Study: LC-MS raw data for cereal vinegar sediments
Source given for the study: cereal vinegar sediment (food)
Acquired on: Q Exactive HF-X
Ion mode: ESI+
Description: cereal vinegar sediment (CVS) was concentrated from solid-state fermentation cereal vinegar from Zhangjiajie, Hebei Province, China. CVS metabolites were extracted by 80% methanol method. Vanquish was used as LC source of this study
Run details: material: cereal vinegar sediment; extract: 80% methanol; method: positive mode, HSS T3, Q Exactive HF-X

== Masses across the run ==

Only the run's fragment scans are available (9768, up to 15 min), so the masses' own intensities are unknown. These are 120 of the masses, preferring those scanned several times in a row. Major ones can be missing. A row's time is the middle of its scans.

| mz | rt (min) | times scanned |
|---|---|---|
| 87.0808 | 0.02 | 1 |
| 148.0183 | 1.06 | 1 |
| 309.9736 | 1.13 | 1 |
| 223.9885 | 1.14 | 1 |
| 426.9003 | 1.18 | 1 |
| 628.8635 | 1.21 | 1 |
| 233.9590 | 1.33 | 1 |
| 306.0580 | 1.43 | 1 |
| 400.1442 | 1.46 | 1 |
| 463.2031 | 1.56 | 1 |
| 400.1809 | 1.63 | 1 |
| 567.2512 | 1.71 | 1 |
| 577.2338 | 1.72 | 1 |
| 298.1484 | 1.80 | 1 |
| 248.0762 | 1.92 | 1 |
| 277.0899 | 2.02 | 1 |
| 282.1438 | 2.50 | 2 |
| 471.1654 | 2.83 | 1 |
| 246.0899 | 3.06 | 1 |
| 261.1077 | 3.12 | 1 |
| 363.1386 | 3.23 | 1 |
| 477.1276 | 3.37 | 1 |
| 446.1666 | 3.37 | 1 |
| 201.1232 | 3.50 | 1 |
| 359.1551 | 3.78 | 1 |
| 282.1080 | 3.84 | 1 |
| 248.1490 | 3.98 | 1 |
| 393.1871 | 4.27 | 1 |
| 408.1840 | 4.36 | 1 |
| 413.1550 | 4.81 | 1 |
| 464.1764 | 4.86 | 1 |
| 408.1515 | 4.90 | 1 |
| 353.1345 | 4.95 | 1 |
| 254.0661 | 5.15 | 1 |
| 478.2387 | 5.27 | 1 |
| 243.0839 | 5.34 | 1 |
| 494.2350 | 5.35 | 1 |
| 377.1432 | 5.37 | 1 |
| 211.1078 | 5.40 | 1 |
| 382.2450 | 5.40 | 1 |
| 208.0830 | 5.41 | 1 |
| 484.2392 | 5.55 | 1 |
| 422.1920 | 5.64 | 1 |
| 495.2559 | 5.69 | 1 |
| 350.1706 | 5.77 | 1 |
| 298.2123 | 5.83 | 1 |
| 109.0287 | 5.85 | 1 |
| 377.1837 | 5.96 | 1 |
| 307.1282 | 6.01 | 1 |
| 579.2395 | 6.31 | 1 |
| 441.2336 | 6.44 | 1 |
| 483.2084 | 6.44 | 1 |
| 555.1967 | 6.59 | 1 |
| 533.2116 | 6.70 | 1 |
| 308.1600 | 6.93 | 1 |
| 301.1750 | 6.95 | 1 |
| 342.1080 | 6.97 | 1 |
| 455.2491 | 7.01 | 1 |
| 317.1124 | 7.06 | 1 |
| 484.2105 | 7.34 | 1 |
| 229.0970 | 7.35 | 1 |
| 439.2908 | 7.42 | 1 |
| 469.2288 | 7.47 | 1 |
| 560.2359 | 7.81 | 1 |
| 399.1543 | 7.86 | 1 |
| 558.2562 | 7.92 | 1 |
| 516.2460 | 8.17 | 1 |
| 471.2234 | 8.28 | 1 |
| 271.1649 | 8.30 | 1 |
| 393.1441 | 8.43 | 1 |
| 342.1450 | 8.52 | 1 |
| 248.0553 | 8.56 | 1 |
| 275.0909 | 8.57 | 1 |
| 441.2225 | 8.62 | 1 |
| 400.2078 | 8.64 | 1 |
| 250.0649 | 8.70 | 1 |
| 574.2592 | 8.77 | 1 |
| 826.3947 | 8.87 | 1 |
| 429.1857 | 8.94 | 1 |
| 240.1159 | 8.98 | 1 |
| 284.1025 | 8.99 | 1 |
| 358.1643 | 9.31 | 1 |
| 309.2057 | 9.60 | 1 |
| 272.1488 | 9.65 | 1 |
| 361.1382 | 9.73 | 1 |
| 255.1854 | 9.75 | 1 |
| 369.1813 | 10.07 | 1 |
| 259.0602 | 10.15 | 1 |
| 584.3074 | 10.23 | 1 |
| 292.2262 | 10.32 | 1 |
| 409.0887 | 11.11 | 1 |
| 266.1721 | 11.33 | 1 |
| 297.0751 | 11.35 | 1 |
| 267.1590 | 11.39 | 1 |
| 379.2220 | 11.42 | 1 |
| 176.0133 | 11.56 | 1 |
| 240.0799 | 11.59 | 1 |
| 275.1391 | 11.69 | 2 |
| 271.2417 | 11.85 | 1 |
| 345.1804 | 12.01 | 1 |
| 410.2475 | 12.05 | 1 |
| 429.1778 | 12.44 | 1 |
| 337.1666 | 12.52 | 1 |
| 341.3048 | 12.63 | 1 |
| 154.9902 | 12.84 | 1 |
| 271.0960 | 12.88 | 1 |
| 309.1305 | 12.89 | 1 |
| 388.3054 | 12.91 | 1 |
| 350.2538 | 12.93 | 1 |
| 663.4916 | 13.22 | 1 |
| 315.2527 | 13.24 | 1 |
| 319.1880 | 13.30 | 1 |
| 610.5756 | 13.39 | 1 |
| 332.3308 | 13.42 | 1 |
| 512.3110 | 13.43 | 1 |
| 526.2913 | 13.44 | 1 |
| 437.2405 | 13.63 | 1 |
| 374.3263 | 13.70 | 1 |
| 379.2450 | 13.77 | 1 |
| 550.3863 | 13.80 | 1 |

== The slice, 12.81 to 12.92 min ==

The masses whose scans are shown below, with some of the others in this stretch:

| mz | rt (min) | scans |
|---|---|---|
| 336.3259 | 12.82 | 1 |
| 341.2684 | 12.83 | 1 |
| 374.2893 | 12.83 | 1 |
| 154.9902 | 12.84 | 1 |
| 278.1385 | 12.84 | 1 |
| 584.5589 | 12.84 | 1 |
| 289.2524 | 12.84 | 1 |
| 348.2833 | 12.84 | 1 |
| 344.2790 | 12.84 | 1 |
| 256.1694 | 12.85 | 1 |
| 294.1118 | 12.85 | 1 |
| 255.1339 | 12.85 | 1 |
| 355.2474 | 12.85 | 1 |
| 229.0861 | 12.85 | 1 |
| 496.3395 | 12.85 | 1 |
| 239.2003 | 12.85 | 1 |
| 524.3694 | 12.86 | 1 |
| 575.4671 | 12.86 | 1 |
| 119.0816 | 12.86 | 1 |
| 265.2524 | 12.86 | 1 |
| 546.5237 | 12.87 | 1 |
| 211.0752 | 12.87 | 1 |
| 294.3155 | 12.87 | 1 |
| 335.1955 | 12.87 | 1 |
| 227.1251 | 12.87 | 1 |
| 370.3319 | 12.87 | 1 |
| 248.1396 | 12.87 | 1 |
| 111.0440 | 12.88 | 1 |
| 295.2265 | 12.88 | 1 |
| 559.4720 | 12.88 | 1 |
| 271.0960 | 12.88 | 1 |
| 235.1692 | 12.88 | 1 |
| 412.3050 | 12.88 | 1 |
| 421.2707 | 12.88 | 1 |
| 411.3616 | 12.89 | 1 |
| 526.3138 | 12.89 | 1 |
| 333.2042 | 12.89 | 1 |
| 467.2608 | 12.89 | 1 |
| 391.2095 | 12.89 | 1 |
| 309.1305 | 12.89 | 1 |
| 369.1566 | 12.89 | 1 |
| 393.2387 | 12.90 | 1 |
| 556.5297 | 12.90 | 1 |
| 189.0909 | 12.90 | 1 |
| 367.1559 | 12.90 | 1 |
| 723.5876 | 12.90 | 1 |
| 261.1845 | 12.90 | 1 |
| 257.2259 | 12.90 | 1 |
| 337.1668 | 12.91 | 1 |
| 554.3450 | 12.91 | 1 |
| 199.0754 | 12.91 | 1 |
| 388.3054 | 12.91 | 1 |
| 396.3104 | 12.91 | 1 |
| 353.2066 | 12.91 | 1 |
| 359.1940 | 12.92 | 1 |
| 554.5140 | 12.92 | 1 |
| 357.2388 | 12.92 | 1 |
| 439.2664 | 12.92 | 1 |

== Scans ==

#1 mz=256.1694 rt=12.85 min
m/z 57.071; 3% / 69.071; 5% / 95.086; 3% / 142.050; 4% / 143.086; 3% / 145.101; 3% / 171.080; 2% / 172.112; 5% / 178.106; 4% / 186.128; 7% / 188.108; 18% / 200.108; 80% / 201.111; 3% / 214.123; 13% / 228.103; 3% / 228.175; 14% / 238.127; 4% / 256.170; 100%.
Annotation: Composition C17H22NO+; not identified further. (p = 0.99).
Peak formulas, by exact mass:
  m/z 69.071 C5H9+
  m/z 145.101 C11H13+
  m/z 172.112 C12H14N+
  m/z 186.128 C13H16N+
  m/z 188.108 C12H14NO+
  m/z 200.108 C13H14NO+
  m/z 214.123 C14H16NO+
  m/z 228.175 C16H22N+
  m/z 256.170 C17H22NO+ precursor

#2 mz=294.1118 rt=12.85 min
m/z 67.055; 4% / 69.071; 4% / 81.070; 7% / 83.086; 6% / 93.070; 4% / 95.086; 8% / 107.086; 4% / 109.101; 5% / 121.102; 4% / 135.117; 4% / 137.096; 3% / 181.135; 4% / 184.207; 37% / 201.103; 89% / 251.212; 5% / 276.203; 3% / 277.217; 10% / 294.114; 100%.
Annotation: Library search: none. Formula: undetermined. Low-mass fragments fit 109.101 C8H13+, 83.086 C6H11+, 81.070 C6H9+.

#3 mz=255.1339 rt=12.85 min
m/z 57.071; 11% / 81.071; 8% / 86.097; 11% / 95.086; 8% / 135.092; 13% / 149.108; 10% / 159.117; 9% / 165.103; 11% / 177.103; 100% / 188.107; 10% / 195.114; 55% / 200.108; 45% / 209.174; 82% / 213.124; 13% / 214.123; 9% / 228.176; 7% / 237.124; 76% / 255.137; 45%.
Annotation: C12H19N2O4+; most likely C12H18N2O4 as [M+H]+. No structure assigned. (p = 0.94).
Peak formulas, by exact mass:
  m/z 57.071 C4H9+
  m/z 81.071 C6H9+
  m/z 86.097 C5H12N+
  m/z 95.086 C7H11+
  m/z 135.092 C8H11N2+
  m/z 149.108 C9H13N2+
  m/z 165.103 C9H13N2O+
  m/z 177.103 C10H13N2O+
  m/z 195.114 C10H15N2O2+
  m/z 213.124 C10H17N2O3+
  m/z 237.124 C12H17N2O3+
  m/z 255.137 C12H19N2O4+ precursor

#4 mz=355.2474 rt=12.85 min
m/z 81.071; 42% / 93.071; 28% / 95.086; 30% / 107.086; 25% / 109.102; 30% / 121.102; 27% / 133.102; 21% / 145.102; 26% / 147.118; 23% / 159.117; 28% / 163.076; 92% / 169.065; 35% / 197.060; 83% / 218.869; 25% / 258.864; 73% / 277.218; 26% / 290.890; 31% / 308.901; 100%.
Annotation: C20H35O5+; most likely C20H34O5 as [M+H]+. No structure assigned. (p = 0.72).
Peak formulas, by exact mass:
  m/z 81.071 C6H9+
  m/z 93.071 C7H9+
  m/z 95.086 C7H11+
  m/z 107.086 C8H11+
  m/z 109.102 C8H13+
  m/z 121.102 C9H13+
  m/z 133.102 C10H13+
  m/z 145.102 C11H13+
  m/z 147.118 C11H15+
  m/z 159.117 C12H15+
  m/z 163.076 C10H11O2+
  m/z 169.065 C12H9O+
  m/z 277.218 C18H29O2+
Possible structures for C20H34O5 [M+H]+ (probability):
  CC1CCC2(CO)C(C(=O)O)=CCCC2C1(C)CCC(CO)CCO, p=7%
  alprostadil, CCCCCC(O)C=CC1C(O)CC(=O)C1CCCCCCC(=O)O, p=4%
  not listed, p=89%

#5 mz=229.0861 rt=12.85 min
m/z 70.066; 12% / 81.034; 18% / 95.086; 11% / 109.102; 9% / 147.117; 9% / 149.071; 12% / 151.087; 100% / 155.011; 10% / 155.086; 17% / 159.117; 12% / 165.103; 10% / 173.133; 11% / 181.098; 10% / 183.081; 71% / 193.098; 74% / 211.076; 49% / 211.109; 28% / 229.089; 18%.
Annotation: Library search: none. Formula: undetermined. Precursor loses H2O to 211.076, CH2O2 to 183.081, C2H2O3 to 155.086. Low-mass fragments fit 165.103 C9H13N2O+, 155.086 C12H11+, 151.087 C8H11N2O+, 81.034 C5H5O+, 70.066 C4H8N+.

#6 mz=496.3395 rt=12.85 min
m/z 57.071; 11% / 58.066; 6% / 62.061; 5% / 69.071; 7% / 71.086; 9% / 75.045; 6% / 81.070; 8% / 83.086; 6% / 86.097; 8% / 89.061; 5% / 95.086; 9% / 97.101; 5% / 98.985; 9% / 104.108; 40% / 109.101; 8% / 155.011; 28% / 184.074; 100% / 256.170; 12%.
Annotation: LPC 16:0, C24H50NO7P, [M+H]+; lysophosphatidylcholine by its class-specific fragments.
Peak formulas, by exact mass:
  m/z 57.071 C4H9+
  m/z 58.066 C3H8N+
  m/z 62.061 C2H8NO+
  m/z 69.071 C5H9+
  m/z 71.086 C5H11+
  m/z 75.045 C3H7O2+
  m/z 81.070 C6H9+
  m/z 83.086 C6H11+
  m/z 86.097 C5H12N+
  m/z 95.086 C7H11+
  m/z 97.101 C7H13+
  m/z 98.985 H4O4P+
  m/z 104.108 C5H14NO+
  m/z 109.101 C8H13+
  m/z 155.011 C3H8O5P+
  m/z 184.074 C5H15NO4P+
  m/z 256.170 C17H22NO+

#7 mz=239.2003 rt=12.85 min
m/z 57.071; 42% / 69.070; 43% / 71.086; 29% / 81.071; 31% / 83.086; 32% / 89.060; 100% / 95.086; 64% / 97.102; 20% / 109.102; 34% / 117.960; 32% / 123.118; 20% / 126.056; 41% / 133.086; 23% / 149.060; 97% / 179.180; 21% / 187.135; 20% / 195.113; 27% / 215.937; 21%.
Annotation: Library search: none. Formula: undetermined. Precursor loses C2H4O2 to 179.180. Low-mass fragments fit 123.118 C9H15+, 109.102 C8H13+, 97.102 C7H13+, 95.086 C7H11+, 89.060 C4H9O2+, 83.086 C6H11+, 81.071 C6H9+, 71.086 C5H11+, 69.070 C5H9+. Often a marker: 89.060 (polyethylene glycol unit); isomers are possible.

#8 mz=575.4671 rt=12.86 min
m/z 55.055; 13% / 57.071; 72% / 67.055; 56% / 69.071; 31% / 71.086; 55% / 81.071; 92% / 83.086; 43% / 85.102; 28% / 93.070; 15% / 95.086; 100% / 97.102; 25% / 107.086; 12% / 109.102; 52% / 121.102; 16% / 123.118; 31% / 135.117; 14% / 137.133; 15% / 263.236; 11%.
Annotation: Best ion formula, uncertain: C36H63O5+.
Peak formulas, by exact mass:
  m/z 55.055 C4H7+
  m/z 57.071 C4H9+
  m/z 67.055 C5H7+
  m/z 69.071 C5H9+
  m/z 71.086 C5H11+
  m/z 81.071 C6H9+
  m/z 83.086 C6H11+
  m/z 85.102 C6H13+
  m/z 93.070 C7H9+
  m/z 95.086 C7H11+
  m/z 97.102 C7H13+
  m/z 107.086 C8H11+
  m/z 109.102 C8H13+
  m/z 121.102 C9H13+
  m/z 123.118 C9H15+
  m/z 135.117 C10H15+
  m/z 137.133 C10H17+

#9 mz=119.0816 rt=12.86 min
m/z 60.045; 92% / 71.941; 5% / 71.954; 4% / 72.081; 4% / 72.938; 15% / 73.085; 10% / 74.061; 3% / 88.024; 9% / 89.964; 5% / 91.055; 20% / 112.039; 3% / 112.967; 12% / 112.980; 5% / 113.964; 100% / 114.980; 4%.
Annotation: Best ion formula, uncertain: C4H11N2O2+. This spectrum alone may not be enough to confirm it. Much of the strong signal is not assigned to this ion.

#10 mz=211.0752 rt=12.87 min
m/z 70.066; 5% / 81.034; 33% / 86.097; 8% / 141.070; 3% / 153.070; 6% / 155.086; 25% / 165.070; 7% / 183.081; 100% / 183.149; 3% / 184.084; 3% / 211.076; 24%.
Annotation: Composition C14H11O2+; not identified further. (p = 1.00).
Peak formulas, by exact mass:
  m/z 81.034 C5H5O+
  m/z 153.070 C12H9+
  m/z 155.086 C12H11+
  m/z 165.070 C13H9+
  m/z 183.081 C13H11O+
  m/z 211.076 C14H11O2+ precursor

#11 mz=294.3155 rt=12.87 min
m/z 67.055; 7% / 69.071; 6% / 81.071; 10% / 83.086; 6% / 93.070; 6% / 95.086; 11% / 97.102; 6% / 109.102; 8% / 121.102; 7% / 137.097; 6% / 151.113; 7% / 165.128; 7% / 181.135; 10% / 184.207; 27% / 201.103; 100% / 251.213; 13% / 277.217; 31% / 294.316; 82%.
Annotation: Best ion formula, uncertain: C20H40N+. This ion alone may not settle the call.

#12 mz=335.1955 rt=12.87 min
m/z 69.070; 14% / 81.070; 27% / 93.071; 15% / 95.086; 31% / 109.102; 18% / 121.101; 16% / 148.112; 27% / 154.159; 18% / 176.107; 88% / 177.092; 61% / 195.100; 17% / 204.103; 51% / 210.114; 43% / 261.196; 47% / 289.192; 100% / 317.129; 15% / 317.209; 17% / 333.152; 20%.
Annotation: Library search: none. Ranked ion formulas (unconfirmed): C18H27N2O4+, score 0.51. Top candidate: [M+H]+ of C18H26N2O4. Assuming C18H27N2O4+: peaks explained: 289.192 C17H25N2O2+, 261.196 C16H25N2O+, 210.114 C11H16NO3+, 204.103 C12H14NO2+, 177.092 C11H13O2+, 176.107 C11H14NO+, 154.159 C10H20N+, 148.112 C10H14N+, 121.101 C9H13+, 109.102 C8H13+, 95.086 C7H11+, 93.071 C7H9+, 81.070 C6H9+, 69.070 C5H9+. Precursor loses CH2O2 to 289.192, C2H2O3 to 261.196.

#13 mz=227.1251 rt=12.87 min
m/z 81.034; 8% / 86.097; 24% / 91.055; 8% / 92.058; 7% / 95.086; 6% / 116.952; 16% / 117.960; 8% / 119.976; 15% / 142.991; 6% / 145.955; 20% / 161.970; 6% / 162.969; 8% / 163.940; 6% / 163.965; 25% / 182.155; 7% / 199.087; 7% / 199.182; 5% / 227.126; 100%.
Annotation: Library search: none. Formula: undetermined.

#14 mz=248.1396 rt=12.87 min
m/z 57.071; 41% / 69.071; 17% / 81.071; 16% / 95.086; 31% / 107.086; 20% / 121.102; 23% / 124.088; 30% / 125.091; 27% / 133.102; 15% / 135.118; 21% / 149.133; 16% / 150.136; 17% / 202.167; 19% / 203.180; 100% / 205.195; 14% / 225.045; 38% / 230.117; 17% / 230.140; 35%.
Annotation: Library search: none. Formula: undetermined. Low-mass fragments fit 149.133 C11H17+, 135.118 C10H15+, 133.102 C10H13+, 124.088 C6H10N3+, 121.102 C9H13+, 107.086 C8H11+, 95.086 C7H11+, 69.071 C5H9+.

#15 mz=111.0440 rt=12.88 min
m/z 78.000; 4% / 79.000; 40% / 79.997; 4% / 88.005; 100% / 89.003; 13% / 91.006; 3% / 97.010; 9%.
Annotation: Best ion formula, uncertain: C6H7O2+. This spectrum alone may not be enough to confirm it. Much of the strong signal is not assigned to this ion.

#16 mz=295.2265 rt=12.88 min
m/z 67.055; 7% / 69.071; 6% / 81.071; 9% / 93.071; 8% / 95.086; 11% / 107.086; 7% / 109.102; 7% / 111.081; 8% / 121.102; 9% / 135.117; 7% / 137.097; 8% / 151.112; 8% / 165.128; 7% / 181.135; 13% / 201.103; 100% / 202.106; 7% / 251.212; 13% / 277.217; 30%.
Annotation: C18H31O3+; most likely C18H30O3 as [M+H]+. No structure assigned. Much of the strong signal is not assigned to this ion.

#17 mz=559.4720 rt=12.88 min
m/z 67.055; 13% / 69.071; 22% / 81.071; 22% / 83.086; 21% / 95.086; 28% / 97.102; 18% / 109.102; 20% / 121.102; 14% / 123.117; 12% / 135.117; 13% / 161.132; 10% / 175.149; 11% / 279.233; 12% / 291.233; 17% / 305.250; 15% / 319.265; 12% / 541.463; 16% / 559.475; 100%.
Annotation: Composition C36H63O4+; not identified further. (p = 0.98).
Peak formulas, by exact mass:
  m/z 67.055 C5H7+
  m/z 69.071 C5H9+
  m/z 81.071 C6H9+
  m/z 83.086 C6H11+
  m/z 95.086 C7H11+
  m/z 97.102 C7H13+
  m/z 109.102 C8H13+
  m/z 121.102 C9H13+
  m/z 123.117 C9H15+
  m/z 135.117 C10H15+
  m/z 161.132 C12H17+
  m/z 175.149 C13H19+
  m/z 279.233 C18H31O2+
  m/z 291.233 C19H31O2+
  m/z 319.265 C21H35O2+
  m/z 541.463 C36H61O3+
  m/z 559.475 C36H63O4+ precursor

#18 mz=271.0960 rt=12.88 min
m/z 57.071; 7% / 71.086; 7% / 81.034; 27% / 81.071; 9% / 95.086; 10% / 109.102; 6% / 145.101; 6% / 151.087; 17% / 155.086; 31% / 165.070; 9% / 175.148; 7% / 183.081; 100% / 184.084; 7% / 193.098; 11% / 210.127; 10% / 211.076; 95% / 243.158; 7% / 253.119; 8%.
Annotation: C16H15O4+; most likely C16H14O4 as [M+H]+. No structure assigned. (p = 0.92).
Peak formulas, by exact mass:
  m/z 57.071 C4H9+
  m/z 81.034 C5H5O+
  m/z 81.071 C6H9+
  m/z 155.086 C12H11+
  m/z 165.070 C13H9+
  m/z 183.081 C13H11O+
  m/z 211.076 C14H11O2+
Possible structures for C16H14O4 [M+H]+ (probability):
  phenyl 2-acetyloxy-2-phenylacetate, CC(=O)OC(C(=O)Oc1ccccc1)c1ccccc1, p=42%
  not listed, p=58%

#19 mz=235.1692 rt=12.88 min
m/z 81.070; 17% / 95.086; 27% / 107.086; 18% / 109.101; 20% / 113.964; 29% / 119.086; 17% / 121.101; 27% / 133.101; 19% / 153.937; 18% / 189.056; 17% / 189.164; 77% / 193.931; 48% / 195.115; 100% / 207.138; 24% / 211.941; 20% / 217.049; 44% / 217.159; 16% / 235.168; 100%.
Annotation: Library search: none. Formula: undetermined. Precursor loses H2O to 217.159, C2H4 to 207.138, CH2O2 to 189.164. Low-mass fragments fit 133.101 C10H13+, 121.101 C9H13+, 119.086 C9H11+, 109.101 C8H13+, 107.086 C8H11+, 95.086 C7H11+, 81.070 C6H9+.

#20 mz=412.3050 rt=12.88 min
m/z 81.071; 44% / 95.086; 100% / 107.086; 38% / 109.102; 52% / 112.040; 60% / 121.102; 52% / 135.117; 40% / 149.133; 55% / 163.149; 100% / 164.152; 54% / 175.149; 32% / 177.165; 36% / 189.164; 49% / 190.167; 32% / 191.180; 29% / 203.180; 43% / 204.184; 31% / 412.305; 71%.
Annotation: Best ion formula, uncertain: C23H42NO5+. (p = 0.54).
Peak formulas, by exact mass:
  m/z 81.071 C6H9+
  m/z 95.086 C7H11+
  m/z 107.086 C8H11+
  m/z 109.102 C8H13+
  m/z 112.040 C5H6NO2+
  m/z 121.102 C9H13+
  m/z 135.117 C10H15+
  m/z 149.133 C11H17+
  m/z 163.149 C12H19+
  m/z 175.149 C13H19+
  m/z 177.165 C13H21+
  m/z 189.164 C14H21+
  m/z 191.180 C14H23+
  m/z 203.180 C15H23+
  m/z 412.305 C23H42NO5+ precursor

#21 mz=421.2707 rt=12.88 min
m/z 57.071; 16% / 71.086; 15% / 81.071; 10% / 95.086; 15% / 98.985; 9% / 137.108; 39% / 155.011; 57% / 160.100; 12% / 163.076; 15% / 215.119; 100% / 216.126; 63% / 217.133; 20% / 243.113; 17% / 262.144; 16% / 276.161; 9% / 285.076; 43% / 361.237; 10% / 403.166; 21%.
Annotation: Best ion formula, uncertain: C21H42O6P+. A better scan would help confirm this.

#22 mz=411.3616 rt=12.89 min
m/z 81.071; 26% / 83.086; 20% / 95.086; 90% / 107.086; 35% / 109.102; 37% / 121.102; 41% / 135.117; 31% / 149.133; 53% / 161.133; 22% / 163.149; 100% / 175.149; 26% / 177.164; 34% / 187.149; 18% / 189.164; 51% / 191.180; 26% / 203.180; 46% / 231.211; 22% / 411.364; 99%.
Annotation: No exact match. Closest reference: Beta-Boswellic acid, CC1CCC2(C)CCC3(C)C(=CCC4C5(C)CCC(O)C(C)(C(=O)O)C5CCC43C)C2C1C ([M+H-H2O]+ 439.3571), shifted by -27.9949 (-CO). 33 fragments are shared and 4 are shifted. That gives C29H47O+. Treat the relationship as a lead only.
Peak formulas, by exact mass:
  m/z 81.071 C6H9+
  m/z 83.086 C6H11+
  m/z 95.086 C7H11+
  m/z 107.086 C8H11+
  m/z 109.102 C8H13+
  m/z 121.102 C9H13+
  m/z 135.117 C10H15+
  m/z 149.133 C11H17+
  m/z 161.133 C12H17+
  m/z 163.149 C12H19+
  m/z 175.149 C13H19+
  m/z 177.164 C13H21+
  m/z 187.149 C14H19+
  m/z 189.164 C14H21+
  m/z 191.180 C14H23+
  m/z 203.180 C15H23+
  m/z 231.211 C17H27+
  m/z 411.364 C29H47O+ precursor

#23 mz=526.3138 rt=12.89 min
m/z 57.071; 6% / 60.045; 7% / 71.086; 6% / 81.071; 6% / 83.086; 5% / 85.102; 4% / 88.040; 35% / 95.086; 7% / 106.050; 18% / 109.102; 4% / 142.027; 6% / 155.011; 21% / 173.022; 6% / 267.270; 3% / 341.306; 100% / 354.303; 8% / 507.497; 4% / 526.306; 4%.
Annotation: A weak lead: LPS 18:0, C24H48NO9P, [M+H]+. (p = 0.68).
Peak formulas, by exact mass:
  m/z 57.071 C4H9+
  m/z 60.045 C2H6NO+
  m/z 71.086 C5H11+
  m/z 81.071 C6H9+
  m/z 83.086 C6H11+
  m/z 85.102 C6H13+
  m/z 88.040 C3H6NO2+
  m/z 95.086 C7H11+
  m/z 106.050 C3H8NO3+
  m/z 109.102 C8H13+
  m/z 142.027 C2H9NO4P+
  m/z 155.011 C3H8O5P+
  m/z 173.022 C3H10O6P+
  m/z 341.306 C21H41O3+
  m/z 354.303 C21H40NO3+

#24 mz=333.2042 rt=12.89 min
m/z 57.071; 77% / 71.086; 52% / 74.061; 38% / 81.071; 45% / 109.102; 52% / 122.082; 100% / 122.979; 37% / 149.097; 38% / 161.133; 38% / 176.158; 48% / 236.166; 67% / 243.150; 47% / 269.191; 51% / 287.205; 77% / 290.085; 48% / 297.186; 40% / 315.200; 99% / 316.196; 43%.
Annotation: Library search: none. Formula: undetermined. Low-mass fragments fit 161.133 C12H17+, 122.082 C4H12NO3+, 109.102 C8H13+, 74.061 C3H8NO+.

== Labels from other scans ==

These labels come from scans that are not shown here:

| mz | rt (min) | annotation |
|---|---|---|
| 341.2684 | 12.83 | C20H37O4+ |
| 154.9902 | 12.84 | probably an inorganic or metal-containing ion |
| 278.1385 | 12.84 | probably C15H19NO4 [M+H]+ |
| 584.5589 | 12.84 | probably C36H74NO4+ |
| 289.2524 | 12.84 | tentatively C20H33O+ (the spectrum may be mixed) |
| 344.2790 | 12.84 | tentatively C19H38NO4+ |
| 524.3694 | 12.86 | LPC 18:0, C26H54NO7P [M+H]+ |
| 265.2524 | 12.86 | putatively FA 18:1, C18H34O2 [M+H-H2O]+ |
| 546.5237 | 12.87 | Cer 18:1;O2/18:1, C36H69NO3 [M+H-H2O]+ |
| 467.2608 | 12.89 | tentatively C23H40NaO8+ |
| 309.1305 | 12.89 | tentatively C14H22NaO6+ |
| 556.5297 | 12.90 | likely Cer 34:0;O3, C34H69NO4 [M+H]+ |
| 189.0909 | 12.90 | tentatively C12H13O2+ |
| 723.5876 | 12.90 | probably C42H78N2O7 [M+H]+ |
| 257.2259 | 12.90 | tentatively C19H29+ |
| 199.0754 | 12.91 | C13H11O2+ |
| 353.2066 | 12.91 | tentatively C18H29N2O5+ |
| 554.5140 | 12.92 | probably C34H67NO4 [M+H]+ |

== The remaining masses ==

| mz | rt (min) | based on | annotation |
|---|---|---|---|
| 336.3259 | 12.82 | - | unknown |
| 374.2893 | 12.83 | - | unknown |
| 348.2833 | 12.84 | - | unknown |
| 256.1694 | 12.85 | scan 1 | C17H22NO+ |
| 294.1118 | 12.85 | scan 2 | unknown |
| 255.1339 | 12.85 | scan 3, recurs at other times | probably C12H18N2O4 [M+H]+ (perhaps background, or a peak's tail) |
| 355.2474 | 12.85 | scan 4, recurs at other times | probably C20H34O5 [M+H]+ (perhaps background, or a peak's tail) |
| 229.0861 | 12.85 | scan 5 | unknown |
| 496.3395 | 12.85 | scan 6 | LPC 16:0, C24H50NO7P [M+H]+ |
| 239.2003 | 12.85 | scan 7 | unknown |
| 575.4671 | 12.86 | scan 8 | tentatively C36H63O5+ |
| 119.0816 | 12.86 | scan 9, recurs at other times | tentatively C4H11N2O2+ (the spectrum may be mixed) (perhaps background, or a peak's tail) |
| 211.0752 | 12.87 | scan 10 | C14H11O2+ |
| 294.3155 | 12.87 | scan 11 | tentatively C20H40N+ |
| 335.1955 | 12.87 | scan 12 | unknown |
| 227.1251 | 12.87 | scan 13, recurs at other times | unknown (perhaps background, or a peak's tail) |
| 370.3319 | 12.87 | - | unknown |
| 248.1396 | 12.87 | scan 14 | unknown |
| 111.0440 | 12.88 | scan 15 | tentatively C6H7O2+ (the spectrum may be mixed) |
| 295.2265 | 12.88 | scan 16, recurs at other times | probably C18H30O3 [M+H]+ (the spectrum may be mixed) (perhaps background, or a peak's tail) |
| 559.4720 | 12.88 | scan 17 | C36H63O4+ |
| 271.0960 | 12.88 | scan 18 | probably C16H14O4 [M+H]+ |
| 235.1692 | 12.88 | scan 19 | unknown |
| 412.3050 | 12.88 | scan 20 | tentatively C23H42NO5+ |
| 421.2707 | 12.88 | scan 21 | tentatively C21H42O6P+ |
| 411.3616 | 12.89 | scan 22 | C29H47O+ |
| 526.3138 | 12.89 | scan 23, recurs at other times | tentatively LPS 18:0, C24H48NO9P [M+H]+ (perhaps background, or a peak's tail) |
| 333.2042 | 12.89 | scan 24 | unknown |
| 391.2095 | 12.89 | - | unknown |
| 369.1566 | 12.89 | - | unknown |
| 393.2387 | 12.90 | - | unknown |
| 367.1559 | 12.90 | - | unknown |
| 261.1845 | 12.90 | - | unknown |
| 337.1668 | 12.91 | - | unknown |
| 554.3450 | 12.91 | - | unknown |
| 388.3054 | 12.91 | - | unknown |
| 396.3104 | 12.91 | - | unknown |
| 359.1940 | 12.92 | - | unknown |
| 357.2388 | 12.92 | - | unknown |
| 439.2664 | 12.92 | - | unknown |